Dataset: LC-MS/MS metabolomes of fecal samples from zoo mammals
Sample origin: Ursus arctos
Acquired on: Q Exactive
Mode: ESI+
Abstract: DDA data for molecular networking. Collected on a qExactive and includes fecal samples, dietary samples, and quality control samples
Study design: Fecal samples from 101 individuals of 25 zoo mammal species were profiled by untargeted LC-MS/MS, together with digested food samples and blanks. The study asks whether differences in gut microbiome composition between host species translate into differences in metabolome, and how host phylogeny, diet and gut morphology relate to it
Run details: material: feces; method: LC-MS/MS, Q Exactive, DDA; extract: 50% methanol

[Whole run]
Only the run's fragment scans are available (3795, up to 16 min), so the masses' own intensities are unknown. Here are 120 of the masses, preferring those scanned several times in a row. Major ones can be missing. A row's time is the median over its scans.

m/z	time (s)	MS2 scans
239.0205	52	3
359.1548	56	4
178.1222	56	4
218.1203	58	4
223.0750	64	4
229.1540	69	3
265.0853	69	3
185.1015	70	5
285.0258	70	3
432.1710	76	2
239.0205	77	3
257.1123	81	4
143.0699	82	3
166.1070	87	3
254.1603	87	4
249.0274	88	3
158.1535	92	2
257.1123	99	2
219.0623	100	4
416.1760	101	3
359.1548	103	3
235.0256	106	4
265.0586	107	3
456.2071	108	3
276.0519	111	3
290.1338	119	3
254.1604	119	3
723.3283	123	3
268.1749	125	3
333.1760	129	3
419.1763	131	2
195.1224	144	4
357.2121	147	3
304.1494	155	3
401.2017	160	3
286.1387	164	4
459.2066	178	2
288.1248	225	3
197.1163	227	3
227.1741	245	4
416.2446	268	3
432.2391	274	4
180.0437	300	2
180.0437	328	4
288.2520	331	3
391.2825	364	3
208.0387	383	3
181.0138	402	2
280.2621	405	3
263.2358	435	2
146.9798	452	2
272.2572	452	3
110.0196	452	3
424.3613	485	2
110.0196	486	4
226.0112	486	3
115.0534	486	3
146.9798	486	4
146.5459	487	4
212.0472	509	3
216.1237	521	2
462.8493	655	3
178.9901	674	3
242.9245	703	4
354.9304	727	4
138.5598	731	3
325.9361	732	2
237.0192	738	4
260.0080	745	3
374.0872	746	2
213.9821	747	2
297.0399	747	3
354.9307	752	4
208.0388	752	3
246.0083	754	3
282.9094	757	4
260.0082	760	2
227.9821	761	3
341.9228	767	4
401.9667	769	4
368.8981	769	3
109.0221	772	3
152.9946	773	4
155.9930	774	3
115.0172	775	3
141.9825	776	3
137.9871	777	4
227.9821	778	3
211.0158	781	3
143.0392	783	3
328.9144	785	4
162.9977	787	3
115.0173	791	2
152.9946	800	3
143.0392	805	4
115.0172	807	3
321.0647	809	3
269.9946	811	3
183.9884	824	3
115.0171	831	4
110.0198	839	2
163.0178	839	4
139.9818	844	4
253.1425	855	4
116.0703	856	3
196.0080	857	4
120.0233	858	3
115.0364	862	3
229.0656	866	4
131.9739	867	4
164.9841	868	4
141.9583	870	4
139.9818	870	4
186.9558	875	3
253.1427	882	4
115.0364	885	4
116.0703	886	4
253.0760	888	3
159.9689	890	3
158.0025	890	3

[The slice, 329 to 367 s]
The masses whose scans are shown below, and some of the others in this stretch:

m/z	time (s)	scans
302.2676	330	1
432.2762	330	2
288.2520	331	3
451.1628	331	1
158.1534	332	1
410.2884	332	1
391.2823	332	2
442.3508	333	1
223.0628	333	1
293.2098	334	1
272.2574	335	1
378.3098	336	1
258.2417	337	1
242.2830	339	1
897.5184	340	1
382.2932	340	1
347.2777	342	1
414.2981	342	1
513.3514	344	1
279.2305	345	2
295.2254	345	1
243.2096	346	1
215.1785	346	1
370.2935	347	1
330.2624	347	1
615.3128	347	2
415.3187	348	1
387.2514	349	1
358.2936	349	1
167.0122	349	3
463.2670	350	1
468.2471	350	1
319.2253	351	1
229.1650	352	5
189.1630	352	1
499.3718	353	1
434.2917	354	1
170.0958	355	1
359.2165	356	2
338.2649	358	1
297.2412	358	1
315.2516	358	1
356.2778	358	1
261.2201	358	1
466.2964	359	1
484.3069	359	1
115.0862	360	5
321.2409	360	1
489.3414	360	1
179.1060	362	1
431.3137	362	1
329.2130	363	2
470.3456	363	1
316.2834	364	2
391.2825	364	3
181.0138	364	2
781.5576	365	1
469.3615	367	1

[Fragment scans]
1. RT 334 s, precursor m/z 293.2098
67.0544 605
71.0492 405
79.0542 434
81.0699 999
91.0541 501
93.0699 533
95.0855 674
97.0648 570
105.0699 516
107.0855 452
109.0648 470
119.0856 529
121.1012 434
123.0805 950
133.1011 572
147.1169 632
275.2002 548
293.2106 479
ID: Composition C18H29O3+; not identified further.
Annotated peaks: 293.2106 = C18H29O3+ precursor | 275.2002 = C18H27O2+ (H2O lost) | 147.1169 = C11H15+ | 133.1011 = C10H13+ | 123.0805 = C8H11O+ | 121.1012 = C9H13+ | 119.0856 = C9H11+ | 109.0648 = C7H9O+ | 107.0855 = C8H11+ | 105.0699 = C8H9+ | 97.0648 = C6H9O+ | 95.0855 = C7H11+ | 93.0699 = C7H9+ | 91.0541 = C7H7+ | 81.0699 = C6H9+ | 79.0542 = C6H7+ | 71.0492 = C4H7O+ | 67.0544 = C5H7+

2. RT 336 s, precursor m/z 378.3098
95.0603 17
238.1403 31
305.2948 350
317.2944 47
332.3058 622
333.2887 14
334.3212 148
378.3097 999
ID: Ion C22H40N3O2+, likely [M+H]+ of C22H39N3O2; structure open. Class: Carboxylic acids and derivatives.
Annotated peaks: 378.3097 = C22H40N3O2+ precursor | 334.3212 = C21H40N3+ (CO2 lost) | 332.3058 = C21H38N3+ (CH2O2 lost) | 317.2944 = C21H37N2+ (CH3NO2 lost) | 305.2948 = C20H37N2+ (C2H3NO2 lost)
Candidates for C22H39N3O2 [M+H]+, with the chance of each: CCCCCCCCCCCCCCCC1NC(C(=O)O)Cc2[nH]cnc21 (in silico) (19%) | other (81%)

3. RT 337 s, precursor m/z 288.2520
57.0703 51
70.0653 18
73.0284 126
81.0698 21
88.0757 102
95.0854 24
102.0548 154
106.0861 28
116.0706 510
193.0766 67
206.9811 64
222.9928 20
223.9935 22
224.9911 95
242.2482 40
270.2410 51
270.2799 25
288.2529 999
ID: Ion C16H34NO3+, likely [M+H]+ of C16H33NO3; structure open. Class: Carboxylic acids and derivatives.
Annotated peaks: 288.2529 = C16H34NO3+ precursor | 242.2482 = C15H32NO+ (CH2O2 lost) | 116.0706 = C5H10NO2+ | 106.0861 = C4H12NO2+ | 102.0548 = C4H8NO2+ | 95.0854 = C7H11+ | 88.0757 = C4H10NO+ | 81.0698 = C6H9+ | 73.0284 = C3H5O2+ | 57.0703 = C4H9+
Candidates for C16H33NO3 [M+H]+, with the chance of each: 2-(dodecylamino)-3-hydroxybutanoic acid, CCCCCCCCCCCCNC(C(=O)O)C(C)O (11%) | Lauryl diethanolamide, CCCCCCCCCCCC(=O)N(CCO)CCO (8%) | other (81%)

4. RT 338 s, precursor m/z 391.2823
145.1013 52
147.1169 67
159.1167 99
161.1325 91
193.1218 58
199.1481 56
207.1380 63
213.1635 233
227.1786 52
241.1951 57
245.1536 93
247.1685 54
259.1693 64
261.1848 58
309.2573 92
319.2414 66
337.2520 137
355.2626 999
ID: Neutral formula C24H40O5 ([M+H-H2O]+); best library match cholic acid, SMILES CC(CCC(=O)O)C1CCC2C3C(O)CC4CC(O)CCC4(C)C3CC(O)C12C. The isomer 1,3,12-Trihydroxycholan-24-oic acid (CC(CCC(=O)O)C1CCC2C3CCC4CC(O)CC(O)C4(C)C3CC(O)C12C) fits about as well.
Annotated peaks: 355.2626 = C24H35O2+ (2 H2O lost) | 337.2520 = C24H33O+ (3 H2O lost) | 319.2414 = C24H31+ | 309.2573 = C23H33+ | 259.1693 = C17H23O2+ | 247.1685 = C16H23O2+ | 245.1536 = C16H21O2+ | 241.1951 = C18H25+ | 227.1786 = C17H23+ | 213.1635 = C16H21+ | 207.1380 = C13H19O2+ | 199.1481 = C15H19+ | 193.1218 = C12H17O2+ | 161.1325 = C12H17+ | 159.1167 = C12H15+ | 147.1169 = C11H15+ | 145.1013 = C11H13+

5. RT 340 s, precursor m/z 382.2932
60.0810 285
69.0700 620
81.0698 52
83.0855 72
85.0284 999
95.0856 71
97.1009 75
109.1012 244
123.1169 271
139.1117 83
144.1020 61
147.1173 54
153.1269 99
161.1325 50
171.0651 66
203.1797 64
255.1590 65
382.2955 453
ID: Composition C22H40NO4+; not identified further.
Annotated peaks: 382.2955 = C22H40NO4+ precursor | 255.1590 = C14H23O4+ | 203.1797 = C15H23+ | 171.0651 = C8H11O4+ | 161.1325 = C12H17+ | 153.1269 = C10H17O+ | 147.1173 = C11H15+ | 144.1020 = C7H14NO2+ | 139.1117 = C9H15O+ | 123.1169 = C9H15+ | 109.1012 = C8H13+ | 97.1009 = C7H13+ | 95.0856 = C7H11+ | 85.0284 = C4H5O2+ | 83.0855 = C6H11+ | 81.0698 = C6H9+ | 69.0700 = C5H9+ | 60.0810 = C3H10N+

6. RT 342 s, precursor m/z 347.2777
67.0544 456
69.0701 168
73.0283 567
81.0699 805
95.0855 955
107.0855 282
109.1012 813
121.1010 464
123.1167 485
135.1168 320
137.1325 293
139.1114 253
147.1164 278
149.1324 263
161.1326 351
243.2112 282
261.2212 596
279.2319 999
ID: Ion C19H39O5+, likely [M+H]+ of C19H38O5; structure open. Class: Fatty Acyls.
Annotated peaks: 279.2319 = C18H31O2+ | 261.2212 = C18H29O+ | 243.2112 = C18H27+ | 161.1326 = C12H17+ | 149.1324 = C11H17+ | 147.1164 = C11H15+ | 139.1114 = C9H15O+ | 137.1325 = C10H17+ | 135.1168 = C10H15+ | 123.1167 = C9H15+ | 121.1010 = C9H13+ | 109.1012 = C8H13+ | 107.0855 = C8H11+ | 95.0855 = C7H11+ | 81.0699 = C6H9+ | 73.0283 = C3H5O2+ | 69.0701 = C5H9+ | 67.0544 = C5H7+
Candidates for C19H38O5 [M+H]+, with the chance of each: methyl 9,10,18-trihydroxyoctadecanoate, COC(=O)CCCCCCCC(O)C(O)CCCCCCCCO (4%) | 9,18-dihydroxy-10-methoxyoctadecanoic acid, COC(CCCCCCCCO)C(O)CCCCCCCC(=O)O (4%) | 10,18-dihydroxy-9-methoxyoctadecanoic acid, COC(CCCCCCCC(=O)O)C(O)CCCCCCCCO (4%) | other (88%)

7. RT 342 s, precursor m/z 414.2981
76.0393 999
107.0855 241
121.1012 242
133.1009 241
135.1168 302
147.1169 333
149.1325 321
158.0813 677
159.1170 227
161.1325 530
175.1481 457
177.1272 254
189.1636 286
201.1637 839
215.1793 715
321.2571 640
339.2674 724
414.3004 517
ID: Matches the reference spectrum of Glycoursodeoxycholic acid. Formula C26H43NO5, ion [M+H-2H2O]+, structure CC(CCC(=O)NCC(=O)O)C1CCC2C3C(O)CC4CC(O)CCC4(C)C3CCC12C. (Lipids and lipid-like molecules / Steroids and steroid derivatives).
Annotated peaks: 414.3004 = C26H40NO3+ precursor | 339.2674 = C24H35O+ (C2H5NO2 lost) | 321.2571 = C24H33+ (C2H7NO3 lost) | 215.1793 = C16H23+ | 201.1637 = C15H21+ | 189.1636 = C14H21+ | 177.1272 = C12H17O+ | 175.1481 = C13H19+ | 161.1325 = C12H17+ | 159.1170 = C12H15+ | 158.0813 = C7H12NO3+ (*C(C)CCC(=O)NCC(=O)O) | 149.1325 = C11H17+ | 147.1169 = C11H15+ | 135.1168 = C10H15+ | 133.1009 = C10H13+ | 121.1012 = C9H13+ | 107.0855 = C8H11+ | 76.0393 = C2H6NO2+

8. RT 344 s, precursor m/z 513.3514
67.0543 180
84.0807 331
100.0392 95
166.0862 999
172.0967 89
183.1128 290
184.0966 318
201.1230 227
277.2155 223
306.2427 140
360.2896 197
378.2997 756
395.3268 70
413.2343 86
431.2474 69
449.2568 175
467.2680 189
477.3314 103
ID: Best ion formula, uncertain: C27H49N2O7+.
Annotated peaks: 477.3314 = C27H45N2O5+ (2 H2O lost) | 395.3268 = C23H43N2O3+ | 378.2997 = C23H40NO3+ | 360.2896 = C23H38NO2+ | 306.2427 = C19H32NO2+ | 277.2155 = C18H29O2+ | 201.1230 = C9H17N2O3+ | 184.0966 = C9H14NO3+ | 183.1128 = C9H15N2O2+ | 172.0967 = C8H14NO3+ | 166.0862 = C9H12NO2+ | 100.0392 = C4H6NO2+ | 84.0807 = C5H10N+ | 67.0543 = C5H7+

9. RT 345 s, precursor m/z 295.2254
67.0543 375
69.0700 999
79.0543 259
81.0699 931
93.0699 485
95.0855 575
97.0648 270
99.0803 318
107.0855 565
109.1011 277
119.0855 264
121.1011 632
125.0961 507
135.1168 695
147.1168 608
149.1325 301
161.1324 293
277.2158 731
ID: Composition C18H31O3+; not identified further.
Annotated peaks: 277.2158 = C18H29O2+ (H2O lost) | 161.1324 = C12H17+ | 149.1325 = C11H17+ | 147.1168 = C11H15+ | 135.1168 = C10H15+ | 125.0961 = C8H13O+ | 121.1011 = C9H13+ | 119.0855 = C9H11+ | 109.1011 = C8H13+ | 107.0855 = C8H11+ | 99.0803 = C6H11O+ | 97.0648 = C6H9O+ | 95.0855 = C7H11+ | 93.0699 = C7H9+ | 81.0699 = C6H9+ | 79.0543 = C6H7+ | 69.0700 = C5H9+ | 67.0543 = C5H7+

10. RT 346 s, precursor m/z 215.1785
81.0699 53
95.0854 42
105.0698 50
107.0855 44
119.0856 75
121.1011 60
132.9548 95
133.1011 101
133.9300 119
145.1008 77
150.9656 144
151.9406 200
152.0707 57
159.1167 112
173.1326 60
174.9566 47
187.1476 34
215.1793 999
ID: Composition C16H23+; not identified further. A better scan would help confirm this.
Annotated peaks: 215.1793 = C16H23+ precursor | 187.1476 = C14H19+ (C2H4 lost) | 173.1326 = C13H17+ (C3H6 lost) | 159.1167 = C12H15+ (C4H8 lost) | 145.1008 = C11H13+ (C5H10 lost) | 133.1011 = C10H13+ (C6H10 lost) | 121.1011 = C9H13+ (C7H10 lost) | 119.0856 = C9H11+ (C7H12 lost) | 107.0855 = C8H11+ | 105.0698 = C8H9+ | 95.0854 = C7H11+ | 81.0699 = C6H9+

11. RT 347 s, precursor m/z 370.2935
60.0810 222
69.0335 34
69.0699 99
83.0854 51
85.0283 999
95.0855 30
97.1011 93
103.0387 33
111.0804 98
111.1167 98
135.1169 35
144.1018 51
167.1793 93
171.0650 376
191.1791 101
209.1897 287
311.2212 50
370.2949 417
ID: Level 3: CAR 14:1 | C21H39NO4 | [M+H]+.
Annotated peaks: 370.2949 = C21H40NO4+ precursor | 311.2212 = C18H31O4+ (C3H9N lost) | 209.1897 = C14H25O+ | 191.1791 = C14H23+ | 171.0650 = C8H11O4+ | 167.1793 = C12H23+ | 144.1018 = C7H14NO2+ | 111.1167 = C8H15+ | 111.0804 = C7H11O+ | 97.1011 = C7H13+ | 85.0283 = C4H5O2+ | 83.0854 = C6H11+ | 69.0699 = C5H9+ | 60.0810 = C3H10N+

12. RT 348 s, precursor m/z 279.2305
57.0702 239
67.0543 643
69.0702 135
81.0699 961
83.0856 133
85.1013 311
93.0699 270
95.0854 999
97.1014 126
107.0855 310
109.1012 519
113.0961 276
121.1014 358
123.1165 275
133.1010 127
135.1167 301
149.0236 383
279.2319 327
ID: Composition C18H31O2+; not identified further. Class: Fatty Acyls.
Annotated peaks: 279.2319 = C18H31O2+ precursor | 135.1167 = C10H15+ | 133.1010 = C10H13+ | 123.1165 = C9H15+ | 121.1014 = C9H13+ | 113.0961 = C7H13O+ | 109.1012 = C8H13+ | 107.0855 = C8H11+ | 97.1014 = C7H13+ | 95.0854 = C7H11+ | 93.0699 = C7H9+ | 85.1013 = C6H13+ | 83.0856 = C6H11+ | 81.0699 = C6H9+ | 69.0702 = C5H9+ | 67.0543 = C5H7+ | 57.0702 = C4H9+

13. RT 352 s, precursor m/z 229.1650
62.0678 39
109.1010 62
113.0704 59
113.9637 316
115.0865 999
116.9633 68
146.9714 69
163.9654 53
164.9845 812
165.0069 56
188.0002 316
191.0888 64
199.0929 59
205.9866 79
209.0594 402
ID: Composition C10H21N4O2+; not identified further. A better scan would help confirm this.

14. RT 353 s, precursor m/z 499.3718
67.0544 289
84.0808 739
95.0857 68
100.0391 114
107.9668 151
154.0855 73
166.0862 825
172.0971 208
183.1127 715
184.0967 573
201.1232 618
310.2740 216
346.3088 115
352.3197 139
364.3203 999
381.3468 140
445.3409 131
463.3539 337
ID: Ion C27H51N2O6+, likely [M+H]+ of C27H50N2O6; structure open.
Annotated peaks: 463.3539 = C27H47N2O4+ (2 H2O lost) | 445.3409 = C27H45N2O3+ (3 H2O lost) | 381.3468 = C23H45N2O2+ | 364.3203 = C23H42NO2+ | 352.3197 = C22H42NO2+ | 310.2740 = C19H36NO2+ | 201.1232 = C9H17N2O3+ | 184.0967 = C9H14NO3+ | 183.1127 = C9H15N2O2+ | 172.0971 = C8H14NO3+ | 166.0862 = C9H12NO2+ | 154.0855 = C8H12NO2+ | 100.0391 = C4H6NO2+ | 95.0857 = C7H11+ | 84.0808 = C5H10N+ | 67.0544 = C5H7+

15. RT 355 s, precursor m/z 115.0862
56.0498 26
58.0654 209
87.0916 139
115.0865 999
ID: [M+H]+ of C5H10N2O; best candidate, uncertain: 1,3-Dimethyl-2-imidazolidinone, CN1CCN(C)C1=O.
Annotated peaks: 115.0865 = C5H11N2O+ precursor | 87.0916 = C4H11N2+ (CO lost) | 58.0654 = C3H8N+ (C2H3NO lost) | 56.0498 = C3H6N+ (C2H5NO lost)
Candidates for C5H10N2O [M+H]+, with the chance of each: 1,3-Dimethyl-2-imidazolidinone, CN1CCN(C)C1=O (68%) | 1-methylpiperazin-2-one, CN1CCNCC1=O (7%) | other (25%)

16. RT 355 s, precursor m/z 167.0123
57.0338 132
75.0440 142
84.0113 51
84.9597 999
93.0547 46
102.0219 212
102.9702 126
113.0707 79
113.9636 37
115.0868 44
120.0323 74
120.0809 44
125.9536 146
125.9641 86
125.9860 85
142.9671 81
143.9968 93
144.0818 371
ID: Likely calcium adduct ion: CaC5H7N2O2+.

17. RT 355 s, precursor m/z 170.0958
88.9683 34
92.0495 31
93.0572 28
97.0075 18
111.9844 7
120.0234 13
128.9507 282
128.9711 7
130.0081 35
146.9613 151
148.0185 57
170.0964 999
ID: Best ion formula, uncertain: C12H12N+.

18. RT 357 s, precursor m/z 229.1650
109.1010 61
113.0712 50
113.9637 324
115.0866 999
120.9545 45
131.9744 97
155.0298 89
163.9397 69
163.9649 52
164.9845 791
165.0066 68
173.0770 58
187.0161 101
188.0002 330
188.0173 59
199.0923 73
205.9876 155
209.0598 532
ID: Composition C10H21N4O2+; not identified further. A better scan would help confirm this. Some main peaks are unassigned, so the spectrum may be mixed.

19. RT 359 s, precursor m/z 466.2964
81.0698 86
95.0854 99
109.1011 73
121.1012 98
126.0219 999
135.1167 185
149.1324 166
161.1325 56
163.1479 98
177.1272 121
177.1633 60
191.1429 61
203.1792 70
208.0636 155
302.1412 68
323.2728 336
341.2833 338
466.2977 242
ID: Composition C26H44NO4S+; not identified further. Class: Steroids and steroid derivatives.
Annotated peaks: 466.2977 = C26H44NO4S+ precursor | 341.2833 = C24H37O+ | 323.2728 = C24H35+ | 302.1412 = C14H24NO4S+ | 208.0636 = C7H14NO4S+ | 203.1792 = C15H23+ | 191.1429 = C13H19O+ | 177.1633 = C13H21+ | 177.1272 = C12H17O+ | 163.1479 = C12H19+ | 161.1325 = C12H17+ | 149.1324 = C11H17+ | 135.1167 = C10H15+ | 126.0219 = C2H8NO3S+ | 121.1012 = C9H13+ | 109.1011 = C8H13+ | 95.0854 = C7H11+ | 81.0698 = C6H9+

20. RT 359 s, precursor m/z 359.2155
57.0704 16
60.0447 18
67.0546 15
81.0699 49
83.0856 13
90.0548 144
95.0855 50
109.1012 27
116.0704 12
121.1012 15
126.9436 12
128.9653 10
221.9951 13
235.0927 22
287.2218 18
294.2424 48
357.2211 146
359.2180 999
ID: Fragments with one fitting formula: 121.1012 C9H13+, 116.0704 C5H10NO2+, 109.1012 C8H13+, 95.0855 C7H11+, 90.0548 C3H8NO2+, 83.0856 C6H11+, 81.0699 C6H9+, 67.0546 C5H7+, 60.0447 C2H6NO+, 57.0704 C4H9+. Formula: undetermined. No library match.

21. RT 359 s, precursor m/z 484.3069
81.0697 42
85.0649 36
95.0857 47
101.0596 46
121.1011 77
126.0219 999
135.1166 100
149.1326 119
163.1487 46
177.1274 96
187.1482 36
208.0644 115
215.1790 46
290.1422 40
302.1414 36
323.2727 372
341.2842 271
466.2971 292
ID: C26H45NO5S, seen as [M+H]+. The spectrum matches Taurolithocholic acid, CC(CCC(=O)NCCS(=O)(=O)O)C1CCC2C3CCC4CC(O)CCC4(C)C3CCC12C (MSI level 2). Belongs to Steroids and steroid derivatives.
Annotated peaks: 466.2971 = C26H44NO4S+ (H2O lost) | 341.2842 = C24H37O+ | 323.2727 = C24H35+ | 302.1414 = C14H24NO4S+ | 290.1422 = C13H24NO4S+ | 215.1790 = C16H23+ | 208.0644 = C7H14NO4S+ (*C(C)CCC(=O)NCCS(=O)(=O)O) | 187.1482 = C14H19+ | 177.1274 = C12H17O+ | 163.1487 = C12H19+ | 149.1326 = C11H17+ | 135.1166 = C10H15+ | 126.0219 = C2H8NO3S+ | 121.1011 = C9H13+ | 95.0857 = C7H11+ | 85.0649 = C5H9O+ | 81.0697 = C6H9+

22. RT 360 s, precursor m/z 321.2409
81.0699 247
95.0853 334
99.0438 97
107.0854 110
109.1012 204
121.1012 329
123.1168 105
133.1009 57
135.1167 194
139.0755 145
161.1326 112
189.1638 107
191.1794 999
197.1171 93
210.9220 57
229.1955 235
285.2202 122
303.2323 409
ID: Level 3: related to the [M+H]+ ion of Sclareolide, CC1(C)CCCC2(C)C1CCC1(C)OC(=O)CC12, with +C4H6O (+70.0419 Da). (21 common, 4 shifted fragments) Likely C20H32O3, observed as [M+H]+. Treat the relationship as a lead only.
Annotated peaks: 303.2323 = C20H31O2+ (H2O lost) | 285.2202 = C20H29O+ (2 H2O lost) | 197.1171 = C11H17O3+ | 191.1794 = C14H23+ | 189.1638 = C14H21+ | 161.1326 = C12H17+ | 139.0755 = C8H11O2+ | 135.1167 = C10H15+ | 133.1009 = C10H13+ | 123.1168 = C9H15+ | 121.1012 = C9H13+ | 109.1012 = C8H13+ | 107.0854 = C8H11+ | 95.0853 = C7H11+ | 81.0699 = C6H9+

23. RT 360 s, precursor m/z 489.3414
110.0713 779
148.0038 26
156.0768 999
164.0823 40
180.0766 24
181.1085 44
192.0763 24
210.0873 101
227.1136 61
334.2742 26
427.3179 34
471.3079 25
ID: Ion C27H45N4O4+, likely [M+H]+ of C27H44N4O4; structure open.
Annotated peaks: 227.1136 = C9H15N4O3+ | 210.0873 = C9H12N3O3+ | 181.1085 = C8H13N4O+ | 156.0768 = C6H10N3O2+ | 110.0713 = C5H8N3+

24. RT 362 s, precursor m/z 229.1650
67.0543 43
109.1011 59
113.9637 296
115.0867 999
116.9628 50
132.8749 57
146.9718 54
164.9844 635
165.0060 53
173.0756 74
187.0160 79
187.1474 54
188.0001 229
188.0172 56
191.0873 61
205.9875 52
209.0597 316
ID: Composition C10H21N4O2+; not identified further. A better scan would help confirm this.

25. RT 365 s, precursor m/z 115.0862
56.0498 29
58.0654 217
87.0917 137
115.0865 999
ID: [M+H]+ of C5H10N2O; best candidate, uncertain: 1,3-Dimethyl-2-imidazolidinone, CN1CCN(C)C1=O.
Annotated peaks: 115.0865 = C5H11N2O+ precursor | 87.0917 = C4H11N2+ (CO lost) | 58.0654 = C3H8N+ (C2H3NO lost) | 56.0498 = C3H6N+ (C2H5NO lost)
Candidates for C5H10N2O [M+H]+, with the chance of each: 1,3-Dimethyl-2-imidazolidinone, CN1CCN(C)C1=O (68%) | 1-methylpiperazin-2-one, CN1CCNCC1=O (7%) | other (25%)

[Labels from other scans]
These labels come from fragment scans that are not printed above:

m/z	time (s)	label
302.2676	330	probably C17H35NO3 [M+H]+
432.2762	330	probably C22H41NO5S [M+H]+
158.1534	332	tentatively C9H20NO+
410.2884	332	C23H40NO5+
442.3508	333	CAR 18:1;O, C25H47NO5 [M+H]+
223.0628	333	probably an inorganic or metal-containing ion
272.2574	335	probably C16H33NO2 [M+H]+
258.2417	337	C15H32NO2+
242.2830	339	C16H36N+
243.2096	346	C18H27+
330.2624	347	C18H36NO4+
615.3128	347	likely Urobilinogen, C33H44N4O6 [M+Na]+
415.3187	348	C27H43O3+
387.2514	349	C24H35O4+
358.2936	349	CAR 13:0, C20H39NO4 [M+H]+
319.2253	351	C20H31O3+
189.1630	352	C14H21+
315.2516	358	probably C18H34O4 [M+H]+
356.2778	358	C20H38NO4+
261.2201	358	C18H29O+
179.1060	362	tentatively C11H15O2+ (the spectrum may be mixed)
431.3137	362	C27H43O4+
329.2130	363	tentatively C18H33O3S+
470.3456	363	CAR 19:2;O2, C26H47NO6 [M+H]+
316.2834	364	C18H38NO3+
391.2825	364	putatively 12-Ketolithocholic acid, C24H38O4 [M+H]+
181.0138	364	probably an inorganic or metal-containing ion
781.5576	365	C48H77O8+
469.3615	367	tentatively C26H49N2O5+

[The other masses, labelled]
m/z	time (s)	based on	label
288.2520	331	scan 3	probably C16H33NO3 [M+H]+
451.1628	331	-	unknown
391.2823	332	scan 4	putatively cholic acid or an isomer, C24H40O5 [M+H-H2O]+
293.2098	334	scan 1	C18H29O3+
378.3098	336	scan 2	probably C22H39N3O2 [M+H]+
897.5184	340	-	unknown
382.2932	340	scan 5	C22H40NO4+
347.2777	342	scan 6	probably C19H38O5 [M+H]+
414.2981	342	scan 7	putatively Glycoursodeoxycholic acid, C26H43NO5 [M+H-2H2O]+
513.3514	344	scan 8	tentatively C27H49N2O7+
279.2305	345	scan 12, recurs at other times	C18H31O2+ (perhaps background, or a peak's tail)
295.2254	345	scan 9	C18H31O3+
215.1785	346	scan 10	probably C16H23+
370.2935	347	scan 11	CAR 14:1, C21H39NO4 [M+H]+
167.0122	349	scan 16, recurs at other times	probably a calcium adduct ion (perhaps background, or a peak's tail)
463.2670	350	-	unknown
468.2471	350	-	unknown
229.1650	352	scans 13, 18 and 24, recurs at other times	probably C10H21N4O2+ (perhaps background, or a peak's tail)
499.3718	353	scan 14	probably C27H50N2O6 [M+H]+
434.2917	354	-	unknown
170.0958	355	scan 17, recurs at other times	tentatively C12H12N+ (perhaps background, or a peak's tail)
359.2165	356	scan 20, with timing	probably [M+2Na-H]+ of the molecule that gives 315.2516 (C18H34O4)
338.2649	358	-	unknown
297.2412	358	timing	probably [M+H-H2O]+ of the molecule that gives 315.2516 (C18H34O4)
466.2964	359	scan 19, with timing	probably [M+H-H2O]+ of the molecule that gives 484.3069 (putatively Taurolithocholic acid)
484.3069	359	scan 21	putatively Taurolithocholic acid, C26H45NO5S [M+H]+
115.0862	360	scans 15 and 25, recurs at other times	tentatively 1,3-Dimethyl-2-imidazolidinone, C5H10N2O [M+H]+ (perhaps background, or a peak's tail)
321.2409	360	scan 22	probably C20H32O3 [M+H]+
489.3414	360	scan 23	probably C27H44N4O4 [M+H]+

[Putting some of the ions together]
- At 358 s, 3 masses probably come from one molecule, C18H34O4: 315.2516 [M+H]+, 297.2412 [M+H-H2O]+ and 359.2165 [M+2Na-H]+.
- At 359 s, 2 masses probably come from one molecule, putatively Taurolithocholic acid (C26H45NO5S): 484.3069 [M+H]+ and 466.2964 [M+H-H2O]+.